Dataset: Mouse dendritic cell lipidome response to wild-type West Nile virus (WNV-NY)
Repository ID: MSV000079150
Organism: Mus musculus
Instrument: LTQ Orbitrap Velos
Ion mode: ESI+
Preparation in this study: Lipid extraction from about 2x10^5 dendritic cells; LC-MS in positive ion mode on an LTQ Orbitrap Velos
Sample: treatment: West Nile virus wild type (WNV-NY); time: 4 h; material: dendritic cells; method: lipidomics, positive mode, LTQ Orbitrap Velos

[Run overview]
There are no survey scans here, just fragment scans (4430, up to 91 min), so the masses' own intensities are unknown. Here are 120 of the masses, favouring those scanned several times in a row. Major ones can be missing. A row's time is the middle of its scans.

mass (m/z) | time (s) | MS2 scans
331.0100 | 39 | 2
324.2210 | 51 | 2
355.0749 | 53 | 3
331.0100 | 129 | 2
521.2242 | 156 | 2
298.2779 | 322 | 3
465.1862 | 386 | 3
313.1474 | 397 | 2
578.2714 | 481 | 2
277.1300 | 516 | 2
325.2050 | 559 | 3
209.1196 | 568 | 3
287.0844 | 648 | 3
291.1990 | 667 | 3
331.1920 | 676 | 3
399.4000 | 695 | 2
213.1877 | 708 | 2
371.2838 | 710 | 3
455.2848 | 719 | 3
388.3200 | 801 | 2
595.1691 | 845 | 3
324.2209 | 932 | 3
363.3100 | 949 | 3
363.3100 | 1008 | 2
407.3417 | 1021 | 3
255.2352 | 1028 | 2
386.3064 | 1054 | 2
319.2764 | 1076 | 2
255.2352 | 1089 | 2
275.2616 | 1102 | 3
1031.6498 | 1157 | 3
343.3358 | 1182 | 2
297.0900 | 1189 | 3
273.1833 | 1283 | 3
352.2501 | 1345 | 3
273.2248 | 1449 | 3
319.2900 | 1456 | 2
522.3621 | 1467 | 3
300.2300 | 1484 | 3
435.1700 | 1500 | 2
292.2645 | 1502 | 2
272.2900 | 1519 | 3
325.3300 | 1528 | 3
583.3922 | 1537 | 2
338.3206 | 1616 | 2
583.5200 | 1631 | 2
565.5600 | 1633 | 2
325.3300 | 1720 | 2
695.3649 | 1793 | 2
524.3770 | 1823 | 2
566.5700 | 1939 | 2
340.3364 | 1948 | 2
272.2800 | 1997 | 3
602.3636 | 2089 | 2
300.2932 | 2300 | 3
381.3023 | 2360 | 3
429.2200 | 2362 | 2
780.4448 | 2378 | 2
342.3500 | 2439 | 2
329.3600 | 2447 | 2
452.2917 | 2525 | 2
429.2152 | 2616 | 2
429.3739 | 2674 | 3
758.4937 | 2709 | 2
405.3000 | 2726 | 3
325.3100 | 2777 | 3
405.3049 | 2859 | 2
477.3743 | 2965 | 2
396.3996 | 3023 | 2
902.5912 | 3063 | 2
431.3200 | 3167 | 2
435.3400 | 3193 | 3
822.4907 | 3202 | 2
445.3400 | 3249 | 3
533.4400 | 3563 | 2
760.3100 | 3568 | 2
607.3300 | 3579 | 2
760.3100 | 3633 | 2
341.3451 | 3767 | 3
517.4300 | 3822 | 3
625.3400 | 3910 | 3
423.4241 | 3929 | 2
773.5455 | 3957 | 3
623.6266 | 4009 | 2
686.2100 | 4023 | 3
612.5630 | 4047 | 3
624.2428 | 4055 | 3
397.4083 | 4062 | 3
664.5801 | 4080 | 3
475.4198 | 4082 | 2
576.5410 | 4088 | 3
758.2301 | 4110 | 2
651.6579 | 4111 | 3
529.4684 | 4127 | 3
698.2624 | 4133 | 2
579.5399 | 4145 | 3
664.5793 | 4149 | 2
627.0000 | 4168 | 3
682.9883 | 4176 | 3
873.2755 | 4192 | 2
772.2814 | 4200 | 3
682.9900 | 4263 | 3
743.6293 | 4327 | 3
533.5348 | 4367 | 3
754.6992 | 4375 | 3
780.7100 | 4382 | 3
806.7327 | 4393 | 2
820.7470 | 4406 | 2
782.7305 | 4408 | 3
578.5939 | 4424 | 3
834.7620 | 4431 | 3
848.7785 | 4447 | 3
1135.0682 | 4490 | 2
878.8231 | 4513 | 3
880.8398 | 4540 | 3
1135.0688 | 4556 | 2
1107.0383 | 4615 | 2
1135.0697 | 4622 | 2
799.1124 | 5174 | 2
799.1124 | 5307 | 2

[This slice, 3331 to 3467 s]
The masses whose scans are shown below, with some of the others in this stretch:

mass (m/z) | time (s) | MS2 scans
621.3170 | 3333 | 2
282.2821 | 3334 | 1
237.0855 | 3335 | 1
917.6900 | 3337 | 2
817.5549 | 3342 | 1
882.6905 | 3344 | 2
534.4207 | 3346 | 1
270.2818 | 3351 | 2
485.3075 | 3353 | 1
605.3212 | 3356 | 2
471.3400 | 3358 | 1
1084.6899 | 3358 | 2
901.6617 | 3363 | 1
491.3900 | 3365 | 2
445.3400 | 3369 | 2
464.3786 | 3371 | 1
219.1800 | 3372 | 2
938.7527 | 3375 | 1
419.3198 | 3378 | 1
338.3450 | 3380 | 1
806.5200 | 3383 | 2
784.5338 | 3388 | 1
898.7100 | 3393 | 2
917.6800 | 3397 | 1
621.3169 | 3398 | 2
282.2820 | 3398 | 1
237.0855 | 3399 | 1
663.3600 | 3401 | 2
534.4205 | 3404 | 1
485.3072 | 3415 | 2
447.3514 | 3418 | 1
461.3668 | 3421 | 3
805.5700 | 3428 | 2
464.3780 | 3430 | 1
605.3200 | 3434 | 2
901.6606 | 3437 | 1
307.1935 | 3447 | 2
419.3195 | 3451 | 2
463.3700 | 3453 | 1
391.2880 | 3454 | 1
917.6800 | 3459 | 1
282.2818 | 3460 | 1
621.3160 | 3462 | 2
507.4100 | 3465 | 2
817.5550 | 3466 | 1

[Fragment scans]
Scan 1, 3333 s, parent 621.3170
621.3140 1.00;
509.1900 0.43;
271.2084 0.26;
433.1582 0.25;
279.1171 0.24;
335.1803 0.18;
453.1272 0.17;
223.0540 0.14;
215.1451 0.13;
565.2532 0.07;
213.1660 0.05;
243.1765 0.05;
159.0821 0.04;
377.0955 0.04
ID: C33H51O7P2+; most likely C33H50O7P2 as [M+H]+. No structure assigned. Class: Benzene and substituted derivatives.
Peak assignments: m/z 621.3140 C33H51O7P2+ precursor | m/z 565.2532 C29H43O7P2+ (C4H8 lost) | m/z 509.1900 C25H35O7P2+ | m/z 453.1272 C21H27O7P2+ | m/z 433.1582 C19H31O7P2+ | m/z 377.0955 C15H23O7P2+ | m/z 335.1803 C19H28O3P+ | m/z 279.1171 C15H20O3P+ | m/z 271.2084 C19H27O+ | m/z 243.1765 C17H23O+ | m/z 223.0540 C11H12O3P+ | m/z 215.1451 C15H19O+ | m/z 213.1660 C16H21+ | m/z 159.0821 C11H11O+

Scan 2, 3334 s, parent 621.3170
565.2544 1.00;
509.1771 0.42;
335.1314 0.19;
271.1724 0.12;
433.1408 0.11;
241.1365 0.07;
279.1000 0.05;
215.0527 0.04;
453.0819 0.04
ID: C33H51O7P2+; most likely C33H50O7P2 as [M+H]+. No structure assigned. Class: Benzene and substituted derivatives. This scan alone may not settle the call.
Candidates for C33H50O7P2 [M+H]+, with the chance of each: CC(C)(C)c1ccc(OP2OCC3(CO2)COP(=O)(Oc2ccc(C(C)(C)C)cc2C(C)(C)C)OC3)c(C(C)(C)C)c1 (29%) | CC(C)(C)c1ccc(OP2(=O)OCC3(CO2)COP(=O)(c2ccc(C(C)(C)C)cc2C(C)(C)C)OC3)c(C(C)(C)C)c1 (in silico) (3%) | something else (68%)
Peak assignments: m/z 565.2544 C29H43O7P2+ (C4H8 lost) | m/z 335.1314 C21H19O4+ | m/z 271.1724 C18H23O2+

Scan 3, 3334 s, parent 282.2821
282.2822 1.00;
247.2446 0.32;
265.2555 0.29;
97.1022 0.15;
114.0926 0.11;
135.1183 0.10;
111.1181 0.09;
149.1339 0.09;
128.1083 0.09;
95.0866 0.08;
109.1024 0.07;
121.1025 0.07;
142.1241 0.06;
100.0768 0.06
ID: A weak lead: FA 18:1 amide, C18H35NO, [M+H]+.
Peak assignments: m/z 282.2822 C18H36NO+ precursor | m/z 265.2555 C18H33O+ (NH3 lost) | m/z 247.2446 C18H31+ (H2O + NH3 lost) | m/z 149.1339 C11H17+ | m/z 142.1241 C8H16NO+ | m/z 135.1183 C10H15+ | m/z 128.1083 C7H14NO+ | m/z 121.1025 C9H13+ | m/z 114.0926 C6H12NO+ | m/z 111.1181 C8H15+ | m/z 109.1024 C8H13+ | m/z 100.0768 C5H10NO+ | m/z 97.1022 C7H13+ | m/z 95.0866 C7H11+

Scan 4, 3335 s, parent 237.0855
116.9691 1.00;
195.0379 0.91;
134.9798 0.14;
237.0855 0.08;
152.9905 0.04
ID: Likely calcium adduct ion: CaC8H21O3S+.

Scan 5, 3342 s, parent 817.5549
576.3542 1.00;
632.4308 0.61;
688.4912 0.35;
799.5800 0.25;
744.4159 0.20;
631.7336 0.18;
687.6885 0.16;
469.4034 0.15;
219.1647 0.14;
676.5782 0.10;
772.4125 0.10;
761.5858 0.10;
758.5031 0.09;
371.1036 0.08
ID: Tentative composition C48H73N4O7+. This ion alone may not settle the call.

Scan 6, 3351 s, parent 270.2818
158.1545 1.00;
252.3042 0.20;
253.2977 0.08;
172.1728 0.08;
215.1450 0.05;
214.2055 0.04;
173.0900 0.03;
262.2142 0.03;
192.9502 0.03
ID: Tentative composition C17H36NO+.

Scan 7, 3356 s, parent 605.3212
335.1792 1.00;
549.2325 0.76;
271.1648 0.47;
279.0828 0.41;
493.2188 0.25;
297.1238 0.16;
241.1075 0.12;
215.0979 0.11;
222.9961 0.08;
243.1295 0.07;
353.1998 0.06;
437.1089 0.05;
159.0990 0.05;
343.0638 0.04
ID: [M+H]+ of C33H50O6P2, probably Bis (2,4-di-tert-butylphenyl) pentaerythritol diphosphite, CC(C)(C)c1ccc(OP2OCC3(CO2)COP(Oc2ccc(C(C)(C)C)cc2C(C)(C)C)OC3)c(C(C)(C)C)c1. Class: Benzene and substituted derivatives. This scan alone may not settle the call.
Candidates for C33H50O6P2 [M+H]+, with the chance of each: Bis (2,4-di-tert-butylphenyl) pentaerythritol diphosphite, CC(C)(C)c1ccc(OP2OCC3(CO2)COP(Oc2ccc(C(C)(C)C)cc2C(C)(C)C)OC3)c(C(C)(C)C)c1 (73%) | something else (27%)
Peak assignments: m/z 279.0828 C21H11O+ | m/z 243.1295 C9H25O3P2+ | m/z 215.0979 C7H21O3P2+

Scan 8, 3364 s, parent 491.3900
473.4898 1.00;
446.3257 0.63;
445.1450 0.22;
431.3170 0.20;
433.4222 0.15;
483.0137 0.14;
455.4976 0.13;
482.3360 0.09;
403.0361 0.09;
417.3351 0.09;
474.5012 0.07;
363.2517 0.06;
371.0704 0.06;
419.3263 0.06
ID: Tentative composition C29H51N2O4+. This scan alone may not settle the call. Some main peaks are unassigned, so the spectrum may be mixed.

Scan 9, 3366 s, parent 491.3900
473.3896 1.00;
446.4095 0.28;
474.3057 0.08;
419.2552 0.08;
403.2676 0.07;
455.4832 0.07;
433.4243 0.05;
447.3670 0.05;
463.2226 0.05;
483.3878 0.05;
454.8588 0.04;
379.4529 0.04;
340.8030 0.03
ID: Tentative composition C29H51N2O4+. This scan alone may not settle the call. Some main peaks are unassigned, so the spectrum may be mixed.

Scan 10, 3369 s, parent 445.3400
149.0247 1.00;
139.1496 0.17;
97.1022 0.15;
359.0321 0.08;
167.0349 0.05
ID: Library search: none. Formula candidates: C25H49O4S+ 0.08. Small ions: 139.1496 C10H19+, 97.1022 C7H13+.

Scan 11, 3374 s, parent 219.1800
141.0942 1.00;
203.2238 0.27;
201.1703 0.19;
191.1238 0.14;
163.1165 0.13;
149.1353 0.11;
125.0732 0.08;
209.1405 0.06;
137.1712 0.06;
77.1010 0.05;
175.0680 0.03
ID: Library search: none. Formula: undetermined. Mass differences fit H2O to 201.1703, C4H8 to 163.1165.

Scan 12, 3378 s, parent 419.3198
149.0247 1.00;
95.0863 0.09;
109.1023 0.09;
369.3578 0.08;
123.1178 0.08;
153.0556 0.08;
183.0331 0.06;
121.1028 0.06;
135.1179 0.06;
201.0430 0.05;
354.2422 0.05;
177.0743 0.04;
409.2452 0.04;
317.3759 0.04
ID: C26H43O4+; most likely C26H42O4 as [M+H]+. No structure assigned.
Peak assignments: m/z 153.0556 C8H9O3+ | m/z 149.0247 C8H5O3+ | m/z 135.1179 C10H15+ | m/z 123.1178 C9H15+ | m/z 121.1028 C9H13+ | m/z 109.1023 C8H13+ | m/z 95.0863 C7H11+

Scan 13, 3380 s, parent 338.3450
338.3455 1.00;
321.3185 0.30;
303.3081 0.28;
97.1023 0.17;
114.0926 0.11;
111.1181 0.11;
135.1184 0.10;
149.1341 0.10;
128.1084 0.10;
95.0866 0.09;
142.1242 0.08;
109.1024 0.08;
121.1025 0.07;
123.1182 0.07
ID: C22H44NO+; most likely C22H43NO as [M+H]+. No structure assigned. Class: Fatty Acyls.
Peak assignments: m/z 338.3455 C22H44NO+ precursor | m/z 321.3185 C22H41O+ (NH3 lost) | m/z 303.3081 C22H39+ (H2O + NH3 lost) | m/z 149.1341 C11H17+ | m/z 142.1242 C8H16NO+ | m/z 135.1184 C10H15+ | m/z 128.1084 C7H14NO+ | m/z 123.1182 C9H15+ | m/z 121.1025 C9H13+ | m/z 114.0926 C6H12NO+ | m/z 111.1181 C8H15+ | m/z 109.1024 C8H13+ | m/z 97.1023 C7H13+ | m/z 95.0866 C7H11+

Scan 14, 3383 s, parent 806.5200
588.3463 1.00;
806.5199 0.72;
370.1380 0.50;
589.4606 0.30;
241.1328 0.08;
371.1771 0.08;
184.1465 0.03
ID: C48H69N3NaO6+; most likely C48H69N3O6 as [M+Na]+. No structure assigned. This scan alone may not settle the call.
Peak assignments: m/z 806.5199 C48H69N3NaO6+ precursor | m/z 371.1771 C22H24N2NaO2+ | m/z 370.1380 C26H16N3+ | m/z 241.1328 C13H18N2NaO+

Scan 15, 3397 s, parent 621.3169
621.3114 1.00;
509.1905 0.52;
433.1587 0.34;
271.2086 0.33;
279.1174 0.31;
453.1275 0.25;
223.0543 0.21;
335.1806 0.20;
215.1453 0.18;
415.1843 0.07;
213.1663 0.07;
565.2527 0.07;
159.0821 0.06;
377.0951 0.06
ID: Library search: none. Formula candidates: C33H51O7P2+ 0.17. Mass differences fit C4H8 to 565.2527.

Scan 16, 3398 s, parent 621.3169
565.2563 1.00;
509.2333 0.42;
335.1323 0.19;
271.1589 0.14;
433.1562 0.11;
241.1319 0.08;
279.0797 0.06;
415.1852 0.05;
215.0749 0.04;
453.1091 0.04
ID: C33H51O7P2+; most likely C33H50O7P2 as [M+H]+. No structure assigned. Class: Benzene and substituted derivatives. This scan alone may not settle the call.
Candidates for C33H50O7P2 [M+H]+, with the chance of each: CC(C)(C)c1ccc(OP2OCC3(CO2)COP(=O)(Oc2ccc(C(C)(C)C)cc2C(C)(C)C)OC3)c(C(C)(C)C)c1 (29%) | CC(C)(C)c1ccc(OP2(=O)OCC3(CO2)COP(=O)(c2ccc(C(C)(C)C)cc2C(C)(C)C)OC3)c(C(C)(C)C)c1 (in silico) (3%) | something else (68%)
Peak assignments: m/z 565.2563 C29H43O7P2+ (C4H8 lost) | m/z 433.1562 C19H31O7P2+ | m/z 415.1852 C20H33O5P2+ | m/z 335.1323 C21H19O4+

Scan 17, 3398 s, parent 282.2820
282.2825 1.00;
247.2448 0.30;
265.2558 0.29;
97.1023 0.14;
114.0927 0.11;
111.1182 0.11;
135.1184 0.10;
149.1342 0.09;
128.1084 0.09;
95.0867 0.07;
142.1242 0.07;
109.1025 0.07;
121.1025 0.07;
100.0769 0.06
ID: A weak lead: FA 18:1 amide, C18H35NO, [M+H]+.
Peak assignments: m/z 282.2825 C18H36NO+ precursor | m/z 265.2558 C18H33O+ (NH3 lost) | m/z 247.2448 C18H31+ (H2O + NH3 lost) | m/z 149.1342 C11H17+ | m/z 142.1242 C8H16NO+ | m/z 135.1184 C10H15+ | m/z 128.1084 C7H14NO+ | m/z 121.1025 C9H13+ | m/z 114.0927 C6H12NO+ | m/z 111.1182 C8H15+ | m/z 109.1025 C8H13+ | m/z 100.0769 C5H10NO+ | m/z 97.1023 C7H13+ | m/z 95.0867 C7H11+

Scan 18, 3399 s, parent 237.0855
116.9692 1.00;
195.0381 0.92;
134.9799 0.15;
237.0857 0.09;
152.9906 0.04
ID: Likely calcium adduct ion: CaC8H21O3S+.

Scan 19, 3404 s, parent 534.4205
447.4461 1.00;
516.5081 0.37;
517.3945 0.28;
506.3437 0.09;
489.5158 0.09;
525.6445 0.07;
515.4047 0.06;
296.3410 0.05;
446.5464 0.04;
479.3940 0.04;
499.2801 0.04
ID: Tentative composition C32H56NO5+. Some main peaks are unassigned, so the spectrum may be mixed.

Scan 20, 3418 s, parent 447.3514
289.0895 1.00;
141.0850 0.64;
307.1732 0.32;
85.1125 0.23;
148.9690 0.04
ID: Tentative composition C28H47O4+. This scan alone may not settle the call. Some main peaks are unassigned, so the spectrum may be mixed.

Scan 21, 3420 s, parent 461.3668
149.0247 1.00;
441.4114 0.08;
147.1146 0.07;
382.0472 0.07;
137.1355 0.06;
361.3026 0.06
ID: Tentative composition C29H49O4+.
Candidates for C29H48O4 [M+H]+, with the chance of each: 1-O-decyl 2-O-undecyl benzene-1,2-dicarboxylate, CCCCCCCCCCCOC(=O)c1ccccc1C(=O)OCCCCCCCCCC (17%) | 1-O-decyl 2-O-(9-methyldecyl) benzene-1,2-dicarboxylate, CCCCCCCCCCOC(=O)c1ccccc1C(=O)OCCCCCCCCC(C)C (5%) | CCCCCCCCCCCCCCOC(=O)c1ccccc1C(=O)OC(C)CCC(C)C (4%) | something else (74%)
Peak assignments: m/z 149.0247 C8H5O3+

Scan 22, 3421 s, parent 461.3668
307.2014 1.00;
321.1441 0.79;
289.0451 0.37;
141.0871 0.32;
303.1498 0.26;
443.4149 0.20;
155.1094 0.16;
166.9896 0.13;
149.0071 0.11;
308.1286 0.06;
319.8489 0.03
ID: Tentative composition C29H49O4+. This scan alone may not settle the call. Some main peaks are unassigned, so the spectrum may be mixed.

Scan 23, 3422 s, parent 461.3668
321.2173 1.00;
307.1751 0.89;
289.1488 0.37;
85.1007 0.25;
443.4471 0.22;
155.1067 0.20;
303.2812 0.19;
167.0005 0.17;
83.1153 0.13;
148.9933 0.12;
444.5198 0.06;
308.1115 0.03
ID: Tentative composition C29H49O4+. This scan alone may not settle the call. Some main peaks are unassigned, so the spectrum may be mixed.

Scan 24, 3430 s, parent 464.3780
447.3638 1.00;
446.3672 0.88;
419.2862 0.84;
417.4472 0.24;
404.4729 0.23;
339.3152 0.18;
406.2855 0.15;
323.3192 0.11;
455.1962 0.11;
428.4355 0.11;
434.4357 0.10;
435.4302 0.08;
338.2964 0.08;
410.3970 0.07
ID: Tentative composition C28H50NO4+. Some main peaks are unassigned, so the spectrum may be mixed.

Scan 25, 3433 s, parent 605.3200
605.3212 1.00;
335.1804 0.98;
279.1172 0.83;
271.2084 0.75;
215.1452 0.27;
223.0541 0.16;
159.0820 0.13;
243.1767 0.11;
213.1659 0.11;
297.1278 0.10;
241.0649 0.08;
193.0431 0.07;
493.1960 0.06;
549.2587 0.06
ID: [M+H]+, C33H50O6P2, CC(C)(C)c1ccc(OP2OCC3(CO2)COP(Oc2ccc(C(C)(C)C)cc2C(C)(C)C)OC3)c(C(C)(C)C)c1, Bis (2,4-di-tert-butylphenyl) pentaerythritol diphosphite [level 2].
Peak assignments: m/z 605.3212 C33H51O6P2+ precursor | m/z 335.1804 C19H28O3P+ | m/z 279.1172 C15H20O3P+ | m/z 271.2084 C19H27O+ | m/z 243.1767 C17H23O+ | m/z 223.0541 C11H12O3P+ | m/z 215.1452 C15H19O+ | m/z 213.1659 C16H21+ | m/z 159.0820 C11H11O+

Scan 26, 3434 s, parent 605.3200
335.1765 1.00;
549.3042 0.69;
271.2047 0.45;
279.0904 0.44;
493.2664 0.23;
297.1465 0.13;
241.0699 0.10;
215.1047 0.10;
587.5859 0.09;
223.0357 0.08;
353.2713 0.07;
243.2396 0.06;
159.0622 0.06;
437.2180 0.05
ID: Composition C33H51O6P2+; not identified further. This scan alone may not settle the call.

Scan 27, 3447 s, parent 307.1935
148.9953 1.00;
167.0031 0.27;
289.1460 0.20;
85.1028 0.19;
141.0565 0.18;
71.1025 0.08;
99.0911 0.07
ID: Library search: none. Formula: undetermined. Small ions: 141.0565 C7H9O3+, 85.1028 C6H13+.

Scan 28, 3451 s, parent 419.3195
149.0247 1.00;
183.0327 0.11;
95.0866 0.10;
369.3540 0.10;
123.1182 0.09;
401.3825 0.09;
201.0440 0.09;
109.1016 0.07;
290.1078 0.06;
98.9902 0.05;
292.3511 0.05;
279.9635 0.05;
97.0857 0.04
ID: Composition C26H43O4+; not identified further. Class: Benzene and substituted derivatives.
Peak assignments: m/z 149.0247 C8H5O3+ | m/z 123.1182 C9H15+ | m/z 109.1016 C8H13+ | m/z 95.0866 C7H11+

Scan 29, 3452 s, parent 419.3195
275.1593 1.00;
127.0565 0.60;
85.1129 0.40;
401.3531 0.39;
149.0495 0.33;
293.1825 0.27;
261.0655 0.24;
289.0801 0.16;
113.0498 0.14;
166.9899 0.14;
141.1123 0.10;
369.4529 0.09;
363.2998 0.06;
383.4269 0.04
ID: Composition C26H43O4+; not identified further. This scan alone may not settle the call. Some main peaks are unassigned, so the spectrum may be mixed.

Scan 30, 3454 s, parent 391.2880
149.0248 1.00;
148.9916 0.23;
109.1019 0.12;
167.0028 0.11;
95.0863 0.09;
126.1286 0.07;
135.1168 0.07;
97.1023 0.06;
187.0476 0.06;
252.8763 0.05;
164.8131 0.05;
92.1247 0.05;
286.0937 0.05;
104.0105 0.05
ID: C24H39O4+; most likely C24H38O4 as [M+H]+. No structure assigned. Class: Benzene and substituted derivatives.
Candidates for C24H38O4 [M+H]+, with the chance of each: Dioctyl Phthalate, CCCCCCCCOC(=O)c1ccccc1C(=O)OCCCCCCCC (6%) | Diisooctyl phthalate, CC(C)CCCCCOC(=O)c1ccccc1C(=O)OCCCCCC(C)C (6%) | Di-n-2-propylpentylphthalate, CCCC(CCC)COC(=O)c1ccccc1C(=O)OCC(CCC)CCC (5%) | something else (83%)
Peak assignments: m/z 149.0248 C8H5O3+ | m/z 109.1019 C8H13+ | m/z 97.1023 C7H13+ | m/z 95.0863 C7H11+

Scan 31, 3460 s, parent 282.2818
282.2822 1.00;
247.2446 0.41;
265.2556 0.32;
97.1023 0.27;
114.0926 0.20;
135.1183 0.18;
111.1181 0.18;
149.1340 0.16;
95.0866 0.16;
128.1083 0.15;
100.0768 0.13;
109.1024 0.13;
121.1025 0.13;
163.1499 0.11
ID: A weak lead: FA 18:1 amide, C18H35NO, [M+H]+.
Peak assignments: m/z 282.2822 C18H36NO+ precursor | m/z 265.2556 C18H33O+ (NH3 lost) | m/z 247.2446 C18H31+ (H2O + NH3 lost) | m/z 149.1340 C11H17+ | m/z 135.1183 C10H15+ | m/z 128.1083 C7H14NO+ | m/z 121.1025 C9H13+ | m/z 114.0926 C6H12NO+ | m/z 111.1181 C8H15+ | m/z 109.1024 C8H13+ | m/z 100.0768 C5H10NO+ | m/z 97.1023 C7H13+ | m/z 95.0866 C7H11+

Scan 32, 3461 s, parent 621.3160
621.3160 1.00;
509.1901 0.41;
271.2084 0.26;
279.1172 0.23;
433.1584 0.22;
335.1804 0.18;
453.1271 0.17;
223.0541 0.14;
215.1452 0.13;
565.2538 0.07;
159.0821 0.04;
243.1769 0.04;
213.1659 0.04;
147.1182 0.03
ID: C33H51O7P2+; most likely C33H50O7P2 as [M+H]+. No structure assigned. Class: Benzene and substituted derivatives.
Peak assignments: m/z 621.3160 C33H51O7P2+ precursor | m/z 565.2538 C29H43O7P2+ (C4H8 lost) | m/z 509.1901 C25H35O7P2+ | m/z 453.1271 C21H27O7P2+ | m/z 433.1584 C19H31O7P2+ | m/z 335.1804 C19H28O3P+ | m/z 279.1172 C15H20O3P+ | m/z 271.2084 C19H27O+ | m/z 243.1769 C17H23O+ | m/z 223.0541 C11H12O3P+ | m/z 215.1452 C15H19O+ | m/z 213.1659 C16H21+ | m/z 159.0821 C11H11O+ | m/z 147.1182 C11H15+

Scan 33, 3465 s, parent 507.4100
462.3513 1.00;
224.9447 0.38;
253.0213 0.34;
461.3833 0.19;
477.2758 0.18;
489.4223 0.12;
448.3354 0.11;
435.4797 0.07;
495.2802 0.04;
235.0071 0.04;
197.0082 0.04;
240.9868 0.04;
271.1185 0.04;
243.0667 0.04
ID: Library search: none. Formula: undetermined. Mass differences fit C2H7N to 462.3513, C3H9N to 448.3354.

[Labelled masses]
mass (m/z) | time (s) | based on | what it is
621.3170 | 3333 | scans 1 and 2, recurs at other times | probably C33H50O7P2 [M+H]+ (perhaps background, or a peak's tail)
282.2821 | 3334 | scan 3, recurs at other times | tentatively FA 18:1 amide, C18H35NO [M+H]+, usually a lab contaminant (perhaps background, or a peak's tail)
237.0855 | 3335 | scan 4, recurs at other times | probably a calcium adduct ion (perhaps background, or a peak's tail)
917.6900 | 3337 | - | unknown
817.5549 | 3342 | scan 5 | tentatively C48H73N4O7+
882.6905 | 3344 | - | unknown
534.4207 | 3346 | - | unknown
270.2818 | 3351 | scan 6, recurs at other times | tentatively C17H36NO+ (perhaps background, or a peak's tail)
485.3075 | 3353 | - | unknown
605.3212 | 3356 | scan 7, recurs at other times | likely Bis (2,4-di-tert-butylphenyl) pentaerythritol diphosphite, C33H50O6P2 [M+H]+, usually a lab contaminant (perhaps background, or a peak's tail)
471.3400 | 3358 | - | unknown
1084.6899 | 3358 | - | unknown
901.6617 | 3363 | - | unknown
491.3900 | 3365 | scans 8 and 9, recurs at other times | tentatively C29H51N2O4+ (the spectrum may be mixed) (perhaps background, or a peak's tail)
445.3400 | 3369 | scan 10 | unknown
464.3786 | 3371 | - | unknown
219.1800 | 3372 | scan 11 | unknown
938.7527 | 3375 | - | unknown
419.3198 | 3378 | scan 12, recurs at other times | probably C26H42O4 [M+H]+ (perhaps background, or a peak's tail)
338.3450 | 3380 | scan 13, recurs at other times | probably C22H43NO [M+H]+ (perhaps background, or a peak's tail)
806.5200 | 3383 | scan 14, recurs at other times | probably C48H69N3O6 [M+Na]+ (perhaps background, or a peak's tail)
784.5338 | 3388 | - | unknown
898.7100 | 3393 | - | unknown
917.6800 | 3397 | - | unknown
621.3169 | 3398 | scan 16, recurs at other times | probably C33H50O7P2 [M+H]+ (perhaps background, or a peak's tail)
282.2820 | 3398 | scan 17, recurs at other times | tentatively FA 18:1 amide, C18H35NO [M+H]+, usually a lab contaminant (perhaps background, or a peak's tail)
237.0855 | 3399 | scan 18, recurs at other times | probably a calcium adduct ion (perhaps background, or a peak's tail)
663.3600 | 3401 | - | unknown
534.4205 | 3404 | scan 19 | tentatively C32H56NO5+ (the spectrum may be mixed)
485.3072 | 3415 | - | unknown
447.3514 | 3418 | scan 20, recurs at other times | tentatively C28H47O4+ (the spectrum may be mixed) (perhaps background, or a peak's tail)
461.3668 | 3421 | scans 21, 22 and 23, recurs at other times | tentatively C29H49O4+ (perhaps background, or a peak's tail)
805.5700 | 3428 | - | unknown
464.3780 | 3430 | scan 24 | tentatively C28H50NO4+ (the spectrum may be mixed)
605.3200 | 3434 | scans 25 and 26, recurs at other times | putatively Bis (2,4-di-tert-butylphenyl) pentaerythritol diphosphite, C33H50O6P2 [M+H]+, usually a lab contaminant (perhaps background, or a peak's tail)
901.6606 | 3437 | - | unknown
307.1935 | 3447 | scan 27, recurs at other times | unknown (perhaps background, or a peak's tail)
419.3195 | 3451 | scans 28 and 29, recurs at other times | C26H43O4+ (perhaps background, or a peak's tail)
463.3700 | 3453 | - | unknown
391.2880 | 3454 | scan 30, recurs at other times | probably C24H38O4 [M+H]+ (perhaps background, or a peak's tail)
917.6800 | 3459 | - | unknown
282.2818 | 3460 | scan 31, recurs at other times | tentatively FA 18:1 amide, C18H35NO [M+H]+, usually a lab contaminant (perhaps background, or a peak's tail)
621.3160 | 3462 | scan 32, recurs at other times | probably C33H50O7P2 [M+H]+ (perhaps background, or a peak's tail)
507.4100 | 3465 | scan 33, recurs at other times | unknown (perhaps background, or a peak's tail)
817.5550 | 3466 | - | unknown